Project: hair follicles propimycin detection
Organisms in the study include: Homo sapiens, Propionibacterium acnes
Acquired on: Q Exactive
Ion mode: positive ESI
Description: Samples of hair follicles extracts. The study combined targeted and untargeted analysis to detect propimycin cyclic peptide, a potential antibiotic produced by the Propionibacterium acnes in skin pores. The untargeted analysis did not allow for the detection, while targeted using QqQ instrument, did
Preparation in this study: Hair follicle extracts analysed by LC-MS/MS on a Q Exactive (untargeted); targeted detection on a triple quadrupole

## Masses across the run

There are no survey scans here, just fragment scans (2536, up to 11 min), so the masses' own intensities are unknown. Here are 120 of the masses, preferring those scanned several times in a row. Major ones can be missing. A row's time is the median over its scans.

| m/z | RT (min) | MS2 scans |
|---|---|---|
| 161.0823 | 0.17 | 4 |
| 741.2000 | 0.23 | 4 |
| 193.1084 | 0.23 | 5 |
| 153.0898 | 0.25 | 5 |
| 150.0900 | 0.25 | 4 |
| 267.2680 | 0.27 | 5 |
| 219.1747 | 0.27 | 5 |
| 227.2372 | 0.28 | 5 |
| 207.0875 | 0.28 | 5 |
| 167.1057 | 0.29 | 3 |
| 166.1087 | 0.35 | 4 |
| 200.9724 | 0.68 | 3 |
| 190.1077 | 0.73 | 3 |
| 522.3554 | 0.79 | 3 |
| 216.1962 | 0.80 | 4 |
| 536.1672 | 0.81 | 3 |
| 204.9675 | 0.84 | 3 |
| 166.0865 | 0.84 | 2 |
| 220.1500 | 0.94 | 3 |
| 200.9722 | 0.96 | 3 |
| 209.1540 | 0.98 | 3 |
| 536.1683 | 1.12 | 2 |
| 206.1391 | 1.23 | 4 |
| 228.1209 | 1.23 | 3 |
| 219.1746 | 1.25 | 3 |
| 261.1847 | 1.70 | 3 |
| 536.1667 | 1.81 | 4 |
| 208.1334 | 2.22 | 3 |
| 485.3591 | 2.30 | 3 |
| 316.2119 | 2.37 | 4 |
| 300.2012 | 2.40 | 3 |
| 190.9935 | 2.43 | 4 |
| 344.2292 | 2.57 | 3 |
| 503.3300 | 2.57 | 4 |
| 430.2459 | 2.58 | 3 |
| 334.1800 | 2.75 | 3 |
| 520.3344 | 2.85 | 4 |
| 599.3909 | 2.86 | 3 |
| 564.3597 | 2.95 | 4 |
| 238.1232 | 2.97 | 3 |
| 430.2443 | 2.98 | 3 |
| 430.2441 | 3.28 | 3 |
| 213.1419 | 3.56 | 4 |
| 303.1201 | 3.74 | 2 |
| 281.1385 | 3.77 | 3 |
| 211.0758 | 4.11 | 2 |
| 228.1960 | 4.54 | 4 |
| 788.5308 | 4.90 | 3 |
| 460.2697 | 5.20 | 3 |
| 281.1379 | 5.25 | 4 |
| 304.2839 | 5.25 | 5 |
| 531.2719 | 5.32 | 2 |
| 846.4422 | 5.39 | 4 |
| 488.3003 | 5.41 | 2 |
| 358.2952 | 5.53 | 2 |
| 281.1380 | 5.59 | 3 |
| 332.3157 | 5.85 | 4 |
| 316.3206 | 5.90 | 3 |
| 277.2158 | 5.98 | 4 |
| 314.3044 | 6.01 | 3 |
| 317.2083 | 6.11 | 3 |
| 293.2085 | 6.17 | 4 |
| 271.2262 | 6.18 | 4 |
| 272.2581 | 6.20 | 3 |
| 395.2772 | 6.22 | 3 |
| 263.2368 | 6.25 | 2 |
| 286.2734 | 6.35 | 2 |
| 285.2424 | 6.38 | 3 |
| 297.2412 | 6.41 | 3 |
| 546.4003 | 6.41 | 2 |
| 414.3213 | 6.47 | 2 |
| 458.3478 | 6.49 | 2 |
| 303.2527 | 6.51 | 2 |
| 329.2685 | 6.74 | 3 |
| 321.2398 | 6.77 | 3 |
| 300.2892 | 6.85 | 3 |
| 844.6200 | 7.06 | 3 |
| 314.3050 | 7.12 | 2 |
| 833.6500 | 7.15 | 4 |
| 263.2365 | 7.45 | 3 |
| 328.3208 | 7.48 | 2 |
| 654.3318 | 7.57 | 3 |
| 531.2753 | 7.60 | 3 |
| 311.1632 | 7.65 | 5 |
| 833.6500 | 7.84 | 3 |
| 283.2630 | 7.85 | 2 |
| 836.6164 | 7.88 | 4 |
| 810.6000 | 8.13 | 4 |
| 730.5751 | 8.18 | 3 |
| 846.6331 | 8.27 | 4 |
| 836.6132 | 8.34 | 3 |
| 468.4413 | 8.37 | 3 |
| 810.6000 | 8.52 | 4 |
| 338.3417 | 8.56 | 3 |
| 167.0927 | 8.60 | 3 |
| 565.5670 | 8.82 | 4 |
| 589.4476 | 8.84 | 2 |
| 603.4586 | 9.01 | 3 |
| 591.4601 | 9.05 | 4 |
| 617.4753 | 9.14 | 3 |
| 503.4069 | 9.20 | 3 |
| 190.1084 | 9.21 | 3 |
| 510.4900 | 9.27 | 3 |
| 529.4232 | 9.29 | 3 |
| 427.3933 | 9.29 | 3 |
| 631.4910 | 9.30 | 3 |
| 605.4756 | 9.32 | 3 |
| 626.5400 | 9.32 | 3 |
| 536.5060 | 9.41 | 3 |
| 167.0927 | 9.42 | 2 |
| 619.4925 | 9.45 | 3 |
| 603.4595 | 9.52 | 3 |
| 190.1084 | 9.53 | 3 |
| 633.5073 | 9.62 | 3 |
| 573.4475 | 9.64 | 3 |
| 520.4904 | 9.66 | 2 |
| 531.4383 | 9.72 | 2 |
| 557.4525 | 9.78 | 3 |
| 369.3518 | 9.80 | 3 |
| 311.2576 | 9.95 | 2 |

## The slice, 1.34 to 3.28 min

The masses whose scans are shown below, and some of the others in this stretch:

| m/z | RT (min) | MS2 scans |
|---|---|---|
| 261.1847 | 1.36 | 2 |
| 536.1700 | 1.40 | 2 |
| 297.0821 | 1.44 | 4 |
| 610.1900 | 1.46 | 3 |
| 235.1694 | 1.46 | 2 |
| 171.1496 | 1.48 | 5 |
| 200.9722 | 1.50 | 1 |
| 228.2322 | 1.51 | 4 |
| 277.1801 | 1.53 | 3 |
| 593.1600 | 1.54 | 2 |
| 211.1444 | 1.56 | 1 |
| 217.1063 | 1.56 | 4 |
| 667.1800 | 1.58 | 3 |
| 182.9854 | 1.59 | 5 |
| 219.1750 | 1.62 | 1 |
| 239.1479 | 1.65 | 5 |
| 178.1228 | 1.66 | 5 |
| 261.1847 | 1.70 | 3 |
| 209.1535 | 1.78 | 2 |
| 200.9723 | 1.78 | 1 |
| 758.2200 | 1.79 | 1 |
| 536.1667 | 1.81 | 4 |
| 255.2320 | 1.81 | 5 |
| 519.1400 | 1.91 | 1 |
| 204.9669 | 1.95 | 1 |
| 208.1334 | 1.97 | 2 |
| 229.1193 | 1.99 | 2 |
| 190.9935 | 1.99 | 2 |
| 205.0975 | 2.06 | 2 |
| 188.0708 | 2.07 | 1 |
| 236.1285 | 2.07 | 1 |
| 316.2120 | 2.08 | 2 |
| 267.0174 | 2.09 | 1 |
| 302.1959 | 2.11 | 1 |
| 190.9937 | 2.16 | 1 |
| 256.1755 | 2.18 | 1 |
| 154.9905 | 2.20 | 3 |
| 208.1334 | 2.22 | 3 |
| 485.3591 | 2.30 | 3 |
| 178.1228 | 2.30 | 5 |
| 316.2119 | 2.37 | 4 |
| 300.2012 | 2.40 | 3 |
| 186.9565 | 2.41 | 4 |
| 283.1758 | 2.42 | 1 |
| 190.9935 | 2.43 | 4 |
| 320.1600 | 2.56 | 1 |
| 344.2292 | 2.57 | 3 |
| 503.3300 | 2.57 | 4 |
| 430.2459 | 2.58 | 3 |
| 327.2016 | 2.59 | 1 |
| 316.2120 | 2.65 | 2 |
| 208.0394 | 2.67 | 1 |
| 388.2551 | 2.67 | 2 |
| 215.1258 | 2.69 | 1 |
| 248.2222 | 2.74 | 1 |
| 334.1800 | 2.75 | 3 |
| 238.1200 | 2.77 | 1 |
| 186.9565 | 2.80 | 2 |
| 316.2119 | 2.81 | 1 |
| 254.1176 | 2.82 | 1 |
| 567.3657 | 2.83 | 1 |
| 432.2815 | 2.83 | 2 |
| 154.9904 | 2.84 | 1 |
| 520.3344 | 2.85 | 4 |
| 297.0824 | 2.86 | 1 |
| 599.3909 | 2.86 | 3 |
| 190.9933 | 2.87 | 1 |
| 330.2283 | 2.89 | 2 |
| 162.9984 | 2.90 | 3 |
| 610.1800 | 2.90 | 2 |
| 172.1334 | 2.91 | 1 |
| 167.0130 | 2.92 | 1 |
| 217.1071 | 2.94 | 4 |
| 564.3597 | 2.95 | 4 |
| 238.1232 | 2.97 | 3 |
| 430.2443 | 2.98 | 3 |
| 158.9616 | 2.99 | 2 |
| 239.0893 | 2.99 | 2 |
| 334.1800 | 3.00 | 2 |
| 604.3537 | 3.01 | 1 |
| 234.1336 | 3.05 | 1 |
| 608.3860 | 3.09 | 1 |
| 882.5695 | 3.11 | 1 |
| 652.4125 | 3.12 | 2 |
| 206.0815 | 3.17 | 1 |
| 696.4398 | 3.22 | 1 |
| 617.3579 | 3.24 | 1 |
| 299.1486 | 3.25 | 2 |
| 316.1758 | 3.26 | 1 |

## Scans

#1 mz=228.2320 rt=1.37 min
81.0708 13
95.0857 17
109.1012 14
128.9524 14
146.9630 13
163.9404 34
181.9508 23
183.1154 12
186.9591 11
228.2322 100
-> The ion is C14H30NO+. A better scan would help confirm this.

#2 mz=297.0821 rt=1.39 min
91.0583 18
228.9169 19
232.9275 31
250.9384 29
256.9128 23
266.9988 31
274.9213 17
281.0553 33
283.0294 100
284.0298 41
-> No annotation.

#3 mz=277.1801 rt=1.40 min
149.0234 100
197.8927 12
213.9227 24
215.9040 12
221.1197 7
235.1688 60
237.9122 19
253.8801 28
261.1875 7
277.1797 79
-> The ion is C17H25O3+. A better scan would help confirm this.
Chance of each structure for C17H24O3 [M+H]+: Onchidal, C=C1CCCC(C)(C)C1CC=C(C=O)C=COC(C)=O, p=0.17 | none of these, p=0.83
Assigned peaks: 277.1797 = C17H25O3+ precursor | 235.1688 = C15H23O2+ (C2H2O lost) | 149.0234 = C8H5O3+

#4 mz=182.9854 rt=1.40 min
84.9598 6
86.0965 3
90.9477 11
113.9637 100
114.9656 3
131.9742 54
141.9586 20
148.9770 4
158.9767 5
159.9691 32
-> Reads as inorganic or metal-containing ion.

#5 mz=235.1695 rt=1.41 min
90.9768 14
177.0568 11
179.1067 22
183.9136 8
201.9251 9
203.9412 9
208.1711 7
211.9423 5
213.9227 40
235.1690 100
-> The ion is C15H23O2+. A better scan would help confirm this.

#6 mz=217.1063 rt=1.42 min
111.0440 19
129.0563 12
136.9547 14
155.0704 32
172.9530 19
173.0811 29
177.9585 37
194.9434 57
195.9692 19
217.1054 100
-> The ion is C10H17O5+. A better scan would help confirm this.

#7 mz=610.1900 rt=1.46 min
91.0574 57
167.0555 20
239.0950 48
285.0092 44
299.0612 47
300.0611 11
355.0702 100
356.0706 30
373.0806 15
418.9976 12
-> Reads as siloxane background ion.

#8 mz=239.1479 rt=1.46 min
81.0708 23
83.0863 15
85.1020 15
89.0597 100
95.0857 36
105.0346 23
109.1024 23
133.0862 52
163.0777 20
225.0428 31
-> Ion formula probably C10H23O6+.
Chance of each structure for C10H22O6 [M+H]+: pentaethylene glycol, OCCOCCOCCOCCOCCO, p=0.34 | none of these, p=0.66
Assigned peaks: 133.0862 = C6H13O3+ | 105.0346 = C7H5O+ | 95.0857 = C7H11+ | 89.0597 = C4H9O2+ | 85.1020 = C6H13+ | 83.0863 = C6H11+ | 81.0708 = C6H9+

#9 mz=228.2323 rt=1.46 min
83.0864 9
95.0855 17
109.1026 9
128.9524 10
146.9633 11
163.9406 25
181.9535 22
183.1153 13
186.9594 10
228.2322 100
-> Ion formula probably C14H30NO+.

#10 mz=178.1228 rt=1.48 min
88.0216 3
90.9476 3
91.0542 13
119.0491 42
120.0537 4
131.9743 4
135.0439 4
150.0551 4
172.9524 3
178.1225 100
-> The ion is C11H16NO+. A better scan would help confirm this.
Assigned peaks: 178.1225 = C11H16NO+ precursor | 119.0491 = C8H7O+ (C3H9N lost) | 91.0542 = C7H7+ (C4H9NO lost)

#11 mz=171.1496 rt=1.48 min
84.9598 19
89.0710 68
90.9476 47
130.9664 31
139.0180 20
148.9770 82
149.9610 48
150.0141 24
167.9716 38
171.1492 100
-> Ion formula probably C9H19N2O+. Much of the strong signal is not assigned to this ion.

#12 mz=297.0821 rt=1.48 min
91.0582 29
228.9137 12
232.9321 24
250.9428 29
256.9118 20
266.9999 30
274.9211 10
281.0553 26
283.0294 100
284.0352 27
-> Unassigned.

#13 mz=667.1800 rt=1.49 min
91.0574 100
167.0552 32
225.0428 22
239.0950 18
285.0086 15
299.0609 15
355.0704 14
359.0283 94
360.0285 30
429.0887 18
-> Reads as siloxane background ion.

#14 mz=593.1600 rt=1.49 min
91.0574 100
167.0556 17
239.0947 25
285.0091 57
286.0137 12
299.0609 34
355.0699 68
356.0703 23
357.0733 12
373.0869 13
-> Reads as siloxane background ion.

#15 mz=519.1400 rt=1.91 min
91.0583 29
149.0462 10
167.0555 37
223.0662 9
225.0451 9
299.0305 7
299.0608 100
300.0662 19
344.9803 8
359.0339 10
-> Reads as siloxane background ion.

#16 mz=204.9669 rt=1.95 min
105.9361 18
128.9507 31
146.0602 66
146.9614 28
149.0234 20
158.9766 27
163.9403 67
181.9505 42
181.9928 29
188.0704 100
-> Reads as inorganic or metal-containing ion.

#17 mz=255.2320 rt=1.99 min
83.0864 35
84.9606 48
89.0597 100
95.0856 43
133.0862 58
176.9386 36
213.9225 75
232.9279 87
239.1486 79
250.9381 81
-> Ion C16H31O2+, likely [M+H]+ of C16H30O2; structure open. Much of the strong signal is not assigned to this ion.

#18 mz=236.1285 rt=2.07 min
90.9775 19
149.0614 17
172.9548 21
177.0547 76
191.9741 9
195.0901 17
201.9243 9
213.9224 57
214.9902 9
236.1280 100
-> Mass differences fit C3H9N to 177.0547.

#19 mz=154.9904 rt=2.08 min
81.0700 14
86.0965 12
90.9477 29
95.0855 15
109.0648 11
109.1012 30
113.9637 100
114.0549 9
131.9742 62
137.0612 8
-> Probably not a sample metabolite as such: iron adduct ion, FeC4H7N2O+.

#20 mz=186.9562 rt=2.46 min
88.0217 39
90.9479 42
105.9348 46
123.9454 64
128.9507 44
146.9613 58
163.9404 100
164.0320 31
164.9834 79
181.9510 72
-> Reads as inorganic or metal-containing ion.

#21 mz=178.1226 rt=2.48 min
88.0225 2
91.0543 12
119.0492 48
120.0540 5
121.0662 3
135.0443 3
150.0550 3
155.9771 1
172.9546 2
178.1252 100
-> Tentative formulas, best first: C11H16NO+ 0.52. Top candidate: [M+H]+ of C11H15NO. If C11H16NO+: peaks explained: 119.0492 C8H7O+, 91.0543 C7H7+. Mass differences fit C3H9N to 119.0492.

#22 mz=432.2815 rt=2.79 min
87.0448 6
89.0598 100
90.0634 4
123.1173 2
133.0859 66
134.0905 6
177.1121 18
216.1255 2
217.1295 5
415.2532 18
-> Likely Nonaethylene glycol, OCCOCCOCCOCCOCCOCCOCCOCCOCCO (C18H38O10, [M+NH4]+). Likely class: Organooxygen compounds.
Chance of each structure for C18H38O10 [M+NH4]+: Nonaethylene glycol, OCCOCCOCCOCCOCCOCCOCCOCCOCCO, p=0.87 | none of these, p=0.13
Assigned peaks: 415.2532 = C18H39O10+ (NH3 lost) | 177.1121 = C8H17O4+ (*CCOCCOCCOCCO) | 133.0859 = C6H13O3+ (*CCOCCOCCO) | 89.0598 = C4H9O2+ (*CCOCCO) | 87.0448 = C4H7O2+

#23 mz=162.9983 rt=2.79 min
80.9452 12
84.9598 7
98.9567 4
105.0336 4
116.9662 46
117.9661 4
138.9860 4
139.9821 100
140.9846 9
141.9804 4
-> Reads as inorganic or metal-containing ion.

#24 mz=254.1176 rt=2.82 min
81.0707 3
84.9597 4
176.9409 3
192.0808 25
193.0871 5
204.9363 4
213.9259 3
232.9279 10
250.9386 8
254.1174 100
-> Fragments with one fitting formula: 81.0707 C6H9+.

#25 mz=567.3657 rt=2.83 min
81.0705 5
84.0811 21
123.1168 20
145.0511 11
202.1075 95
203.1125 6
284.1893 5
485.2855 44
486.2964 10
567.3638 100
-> Ion C30H51N2O8+, likely [M+H]+ of C30H50N2O8; structure open.
Assigned peaks: 567.3638 = C30H51N2O8+ precursor | 485.2855 = C24H41N2O8+ (C6H10 lost) | 202.1075 = C9H16NO4+ | 145.0511 = C9H7NO+• | 84.0811 = C5H10N+ | 81.0705 = C6H9+

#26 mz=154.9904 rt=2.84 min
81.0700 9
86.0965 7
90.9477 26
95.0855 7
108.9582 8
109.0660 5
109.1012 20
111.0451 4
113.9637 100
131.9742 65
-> Probably not a sample metabolite as such: iron adduct ion, FeC4H7N2O+.

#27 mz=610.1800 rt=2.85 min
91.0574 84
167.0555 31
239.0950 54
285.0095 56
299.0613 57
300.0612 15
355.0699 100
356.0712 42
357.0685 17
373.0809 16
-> Reads as siloxane background ion.

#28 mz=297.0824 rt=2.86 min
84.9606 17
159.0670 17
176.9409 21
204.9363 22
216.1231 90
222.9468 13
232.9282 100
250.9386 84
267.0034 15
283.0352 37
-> Probably not a sample metabolite as such: iron adduct ion, FeC10H25O4S+.

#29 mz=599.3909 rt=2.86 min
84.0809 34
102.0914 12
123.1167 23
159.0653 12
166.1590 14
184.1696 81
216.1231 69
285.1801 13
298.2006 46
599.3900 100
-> Ion formula probably C31H55N2O9+.
Assigned peaks: 599.3900 = C31H55N2O9+ precursor | 298.2006 = C16H28NO4+ | 285.1801 = C14H25N2O4+ | 216.1231 = C10H18NO4+ | 184.1696 = C11H22NO+ | 166.1590 = C11H20N+ | 159.0653 = C7H11O4+ | 102.0914 = C5H12NO+ | 84.0809 = C5H10N+

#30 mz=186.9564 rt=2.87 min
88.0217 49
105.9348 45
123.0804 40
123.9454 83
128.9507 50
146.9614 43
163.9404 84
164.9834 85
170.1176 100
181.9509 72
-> Probably not a sample metabolite as such: iron adduct ion, FeC4H5NO4+.

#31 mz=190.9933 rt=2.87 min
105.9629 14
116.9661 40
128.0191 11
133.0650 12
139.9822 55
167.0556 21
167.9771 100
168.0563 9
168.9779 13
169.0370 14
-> Reads as inorganic or metal-containing ion.

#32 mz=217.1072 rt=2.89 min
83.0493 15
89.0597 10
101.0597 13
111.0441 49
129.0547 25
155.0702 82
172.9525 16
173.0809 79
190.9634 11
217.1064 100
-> Tentatively Lactone G (AA-DEG), O=C1CCCCC(=O)OCCOCCO1 (C10H16O5, [M+H]+).
Chance of each structure for C10H16O5 [M+H]+: Lactone G (AA-DEG), O=C1CCCCC(=O)OCCOCCO1, p=0.61 | none of these, p=0.39
Assigned peaks: 217.1064 = C10H17O5+ precursor | 173.0809 = C8H13O4+ (C2H4O lost) | 155.0702 = C8H11O3+ (C2H6O2 lost) | 129.0547 = C6H9O3+ (C4H8O2 lost) | 111.0441 = C6H7O2+ | 101.0597 = C5H9O2+ | 89.0597 = C4H9O2+ | 83.0493 = C5H7O+

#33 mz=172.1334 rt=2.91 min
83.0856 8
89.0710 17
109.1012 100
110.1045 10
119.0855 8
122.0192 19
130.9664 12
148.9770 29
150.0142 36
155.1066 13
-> Ion C9H18NO2+, likely [M+NH4]+ of C9H14O2; structure open.

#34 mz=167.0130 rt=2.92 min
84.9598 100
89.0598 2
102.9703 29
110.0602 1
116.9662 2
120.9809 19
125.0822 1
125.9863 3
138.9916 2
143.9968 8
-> Reads as inorganic or metal-containing ion.

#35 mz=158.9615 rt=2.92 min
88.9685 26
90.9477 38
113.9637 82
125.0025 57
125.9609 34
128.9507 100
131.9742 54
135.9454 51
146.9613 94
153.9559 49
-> Reads as salt cluster ion.

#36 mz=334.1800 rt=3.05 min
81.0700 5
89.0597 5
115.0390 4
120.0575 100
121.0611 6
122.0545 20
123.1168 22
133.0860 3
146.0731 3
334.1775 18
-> Ion C16H29ClNO4+, likely [M+H]+ of C16H28ClNO4; structure open.
Chance of each structure for C16H28ClNO4 [M+H]+: CC1(C)CC(OC(=O)CCCC(=O)O)CC(C)(C)N1CCCl (in silico), p=0.14 | none of these, p=0.86
Assigned peaks: 334.1775 = C16H29ClNO4+ precursor | 120.0575 = C5H11ClN+ | 81.0700 = C6H9+

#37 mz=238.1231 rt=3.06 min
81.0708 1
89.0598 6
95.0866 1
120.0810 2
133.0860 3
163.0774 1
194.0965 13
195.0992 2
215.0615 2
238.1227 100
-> Fragments with one fitting formula: 120.0810 C8H10N+, 95.0866 C7H11+, 89.0598 C4H9O2+, 81.0708 C6H9+.

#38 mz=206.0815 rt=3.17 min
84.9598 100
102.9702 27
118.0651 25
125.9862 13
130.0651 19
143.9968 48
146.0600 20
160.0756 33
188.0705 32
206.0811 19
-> Ion formula probably C11H12NO3+. Much of the strong signal is not assigned to this ion.

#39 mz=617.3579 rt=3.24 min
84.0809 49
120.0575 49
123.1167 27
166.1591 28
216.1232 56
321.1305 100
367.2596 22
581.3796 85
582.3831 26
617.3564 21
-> Mass differences fit HCl to 581.3796. Fragments with one fitting formula: 166.1591 C11H20N+, 84.0809 C5H10N+.

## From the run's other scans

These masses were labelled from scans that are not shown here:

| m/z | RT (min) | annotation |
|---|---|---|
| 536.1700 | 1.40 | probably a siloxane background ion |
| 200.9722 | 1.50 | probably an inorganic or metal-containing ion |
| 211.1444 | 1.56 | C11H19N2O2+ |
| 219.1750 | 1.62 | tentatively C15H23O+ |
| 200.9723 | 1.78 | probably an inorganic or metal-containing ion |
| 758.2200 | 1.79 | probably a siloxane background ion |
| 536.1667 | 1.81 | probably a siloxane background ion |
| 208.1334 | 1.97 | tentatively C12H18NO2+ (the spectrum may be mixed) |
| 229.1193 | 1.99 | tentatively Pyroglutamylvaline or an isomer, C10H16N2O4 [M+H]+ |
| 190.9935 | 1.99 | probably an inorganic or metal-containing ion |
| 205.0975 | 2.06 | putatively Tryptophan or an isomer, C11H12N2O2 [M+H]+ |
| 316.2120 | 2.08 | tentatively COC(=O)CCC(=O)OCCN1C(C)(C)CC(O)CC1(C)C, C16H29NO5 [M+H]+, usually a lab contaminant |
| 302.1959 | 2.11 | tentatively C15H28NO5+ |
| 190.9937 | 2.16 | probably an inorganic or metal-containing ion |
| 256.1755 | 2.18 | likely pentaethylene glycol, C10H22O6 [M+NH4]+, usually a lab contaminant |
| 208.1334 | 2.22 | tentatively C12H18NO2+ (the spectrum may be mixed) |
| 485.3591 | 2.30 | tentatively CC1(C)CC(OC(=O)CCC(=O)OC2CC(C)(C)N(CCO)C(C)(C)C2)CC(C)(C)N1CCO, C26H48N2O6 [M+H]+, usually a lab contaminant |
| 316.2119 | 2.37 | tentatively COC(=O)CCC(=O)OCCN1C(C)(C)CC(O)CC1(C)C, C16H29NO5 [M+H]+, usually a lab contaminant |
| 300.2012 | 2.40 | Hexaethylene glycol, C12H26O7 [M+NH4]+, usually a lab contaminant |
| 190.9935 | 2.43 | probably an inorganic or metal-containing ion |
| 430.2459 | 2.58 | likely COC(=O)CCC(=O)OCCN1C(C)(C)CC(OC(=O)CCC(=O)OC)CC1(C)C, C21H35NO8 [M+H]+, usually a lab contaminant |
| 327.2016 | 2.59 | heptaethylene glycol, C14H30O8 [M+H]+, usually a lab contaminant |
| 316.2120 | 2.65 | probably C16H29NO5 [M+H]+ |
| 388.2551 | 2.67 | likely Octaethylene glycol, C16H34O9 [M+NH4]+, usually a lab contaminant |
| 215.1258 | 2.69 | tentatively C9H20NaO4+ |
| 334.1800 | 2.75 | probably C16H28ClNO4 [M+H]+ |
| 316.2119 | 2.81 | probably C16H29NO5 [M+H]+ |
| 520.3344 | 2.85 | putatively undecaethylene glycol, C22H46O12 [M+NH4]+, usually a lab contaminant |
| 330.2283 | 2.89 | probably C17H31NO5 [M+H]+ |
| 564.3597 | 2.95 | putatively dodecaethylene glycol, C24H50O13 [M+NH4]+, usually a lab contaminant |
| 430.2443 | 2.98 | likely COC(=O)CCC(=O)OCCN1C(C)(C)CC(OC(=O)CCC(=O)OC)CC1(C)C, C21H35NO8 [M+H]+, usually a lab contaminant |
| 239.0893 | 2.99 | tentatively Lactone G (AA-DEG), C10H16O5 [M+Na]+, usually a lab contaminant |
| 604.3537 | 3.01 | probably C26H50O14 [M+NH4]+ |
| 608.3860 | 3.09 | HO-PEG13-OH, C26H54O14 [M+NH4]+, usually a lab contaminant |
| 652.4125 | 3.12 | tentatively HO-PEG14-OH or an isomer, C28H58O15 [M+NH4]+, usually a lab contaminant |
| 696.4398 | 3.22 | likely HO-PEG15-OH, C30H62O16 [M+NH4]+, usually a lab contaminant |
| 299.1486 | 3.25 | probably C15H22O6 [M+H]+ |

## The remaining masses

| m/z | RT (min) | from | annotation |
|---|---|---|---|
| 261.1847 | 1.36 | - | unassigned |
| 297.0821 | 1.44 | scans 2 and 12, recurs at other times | unassigned (perhaps background, or a peak's tail) |
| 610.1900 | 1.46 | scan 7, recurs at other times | probably a siloxane background ion (perhaps background, or a peak's tail) |
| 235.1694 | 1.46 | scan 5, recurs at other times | probably C15H23O2+ (perhaps background, or a peak's tail) |
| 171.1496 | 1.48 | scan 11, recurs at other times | tentatively C9H19N2O+ (the spectrum may be mixed) (perhaps background, or a peak's tail) |
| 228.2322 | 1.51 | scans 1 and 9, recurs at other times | probably C14H30NO+ (perhaps background, or a peak's tail) |
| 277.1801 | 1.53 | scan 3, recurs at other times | probably C17H25O3+ (perhaps background, or a peak's tail) |
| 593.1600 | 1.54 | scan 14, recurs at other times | probably a siloxane background ion (perhaps background, or a peak's tail) |
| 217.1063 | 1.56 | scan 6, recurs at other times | probably C10H17O5+ (perhaps background, or a peak's tail) |
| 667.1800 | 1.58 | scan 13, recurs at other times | probably a siloxane background ion (perhaps background, or a peak's tail) |
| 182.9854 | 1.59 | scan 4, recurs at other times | probably an inorganic or metal-containing ion (perhaps background, or a peak's tail) |
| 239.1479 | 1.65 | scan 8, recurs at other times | tentatively C10H23O6+ (perhaps background, or a peak's tail) |
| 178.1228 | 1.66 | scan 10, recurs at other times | probably C11H16NO+ (perhaps background, or a peak's tail) |
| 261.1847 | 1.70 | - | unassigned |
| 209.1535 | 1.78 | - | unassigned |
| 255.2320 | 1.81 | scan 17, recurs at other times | probably C16H30O2 [M+H]+ (the spectrum may be mixed) (perhaps background, or a peak's tail) |
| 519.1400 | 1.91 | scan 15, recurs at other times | probably a siloxane background ion (perhaps background, or a peak's tail) |
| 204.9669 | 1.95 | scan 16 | probably an inorganic or metal-containing ion |
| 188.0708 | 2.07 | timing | probably [M+H-NH3]+ of the molecule that gives 205.0975 (putatively Tryptophan or an isomer) |
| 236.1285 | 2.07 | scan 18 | unassigned |
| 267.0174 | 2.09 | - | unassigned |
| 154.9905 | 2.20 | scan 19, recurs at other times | probably an iron adduct ion (perhaps background, or a peak's tail) |
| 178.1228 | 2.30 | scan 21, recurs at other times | unassigned (perhaps background, or a peak's tail) |
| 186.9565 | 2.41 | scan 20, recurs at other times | probably an inorganic or metal-containing ion (perhaps background, or a peak's tail) |
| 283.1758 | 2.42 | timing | probably [M+H]+ of the molecule that gives 300.2012 (Hexaethylene glycol), usually a lab contaminant |
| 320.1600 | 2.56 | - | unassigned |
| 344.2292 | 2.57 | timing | probably [M+NH4]+ of the molecule that gives 327.2016 (heptaethylene glycol), usually a lab contaminant |
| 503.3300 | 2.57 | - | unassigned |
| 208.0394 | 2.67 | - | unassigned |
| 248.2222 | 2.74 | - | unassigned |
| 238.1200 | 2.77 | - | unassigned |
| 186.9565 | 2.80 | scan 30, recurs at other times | probably an iron adduct ion (perhaps background, or a peak's tail) |
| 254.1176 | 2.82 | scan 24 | unassigned |
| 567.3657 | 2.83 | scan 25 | probably C30H50N2O8 [M+H]+ |
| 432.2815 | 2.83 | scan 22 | likely Nonaethylene glycol, C18H38O10 [M+NH4]+, usually a lab contaminant |
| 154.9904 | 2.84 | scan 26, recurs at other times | probably an iron adduct ion (perhaps background, or a peak's tail) |
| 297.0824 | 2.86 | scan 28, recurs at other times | probably an iron adduct ion (perhaps background, or a peak's tail) |
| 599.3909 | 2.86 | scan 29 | tentatively C31H55N2O9+ |
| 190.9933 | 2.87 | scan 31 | probably an inorganic or metal-containing ion |
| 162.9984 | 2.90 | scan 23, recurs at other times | probably an inorganic or metal-containing ion (perhaps background, or a peak's tail) |
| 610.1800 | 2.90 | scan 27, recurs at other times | probably a siloxane background ion (perhaps background, or a peak's tail) |
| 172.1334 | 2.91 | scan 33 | probably C9H14O2 [M+NH4]+ |
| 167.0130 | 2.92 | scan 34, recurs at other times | probably an inorganic or metal-containing ion (perhaps background, or a peak's tail) |
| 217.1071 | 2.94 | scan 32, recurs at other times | tentatively Lactone G (AA-DEG), C10H16O5 [M+H]+, usually a lab contaminant (perhaps background, or a peak's tail) |
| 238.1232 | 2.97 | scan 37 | unassigned |
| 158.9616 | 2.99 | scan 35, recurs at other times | probably a salt cluster ion (perhaps background, or a peak's tail) |
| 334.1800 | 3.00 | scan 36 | probably C16H28ClNO4 [M+H]+ |
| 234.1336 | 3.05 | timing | probably [M+NH4]+ of the molecule that gives 239.0893 (tentatively Lactone G (AA-DEG)), usually a lab contaminant |
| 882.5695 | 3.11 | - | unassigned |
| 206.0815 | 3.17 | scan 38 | tentatively C11H12NO3+ (the spectrum may be mixed) |
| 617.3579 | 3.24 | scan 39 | unassigned |
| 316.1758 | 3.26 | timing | probably [M+NH4]+ of the molecule that gives 299.1486 (C15H22O6) |

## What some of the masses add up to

- At 2.06 min, 2 masses probably come from one molecule, putatively Tryptophan or an isomer (C11H12N2O2): 205.0975 [M+H]+ and 188.0708 [M+H-NH3]+.
- At 2.40 min, 2 masses probably come from one molecule, Hexaethylene glycol (C12H26O7), usually a lab contaminant: 300.2012 [M+NH4]+ and 283.1758 [M+H]+.
- At 2.59 min, 2 masses probably come from one molecule, heptaethylene glycol (C14H30O8), usually a lab contaminant: 327.2016 [M+H]+ and 344.2292 [M+NH4]+.
- At 2.99 min, 2 masses probably come from one molecule, tentatively Lactone G (AA-DEG) (C10H16O5), usually a lab contaminant: 239.0893 [M+Na]+ and 234.1336 [M+NH4]+.
- At 3.25 min, 2 masses probably come from one molecule, C15H22O6: 299.1486 [M+H]+ and 316.1758 [M+NH4]+.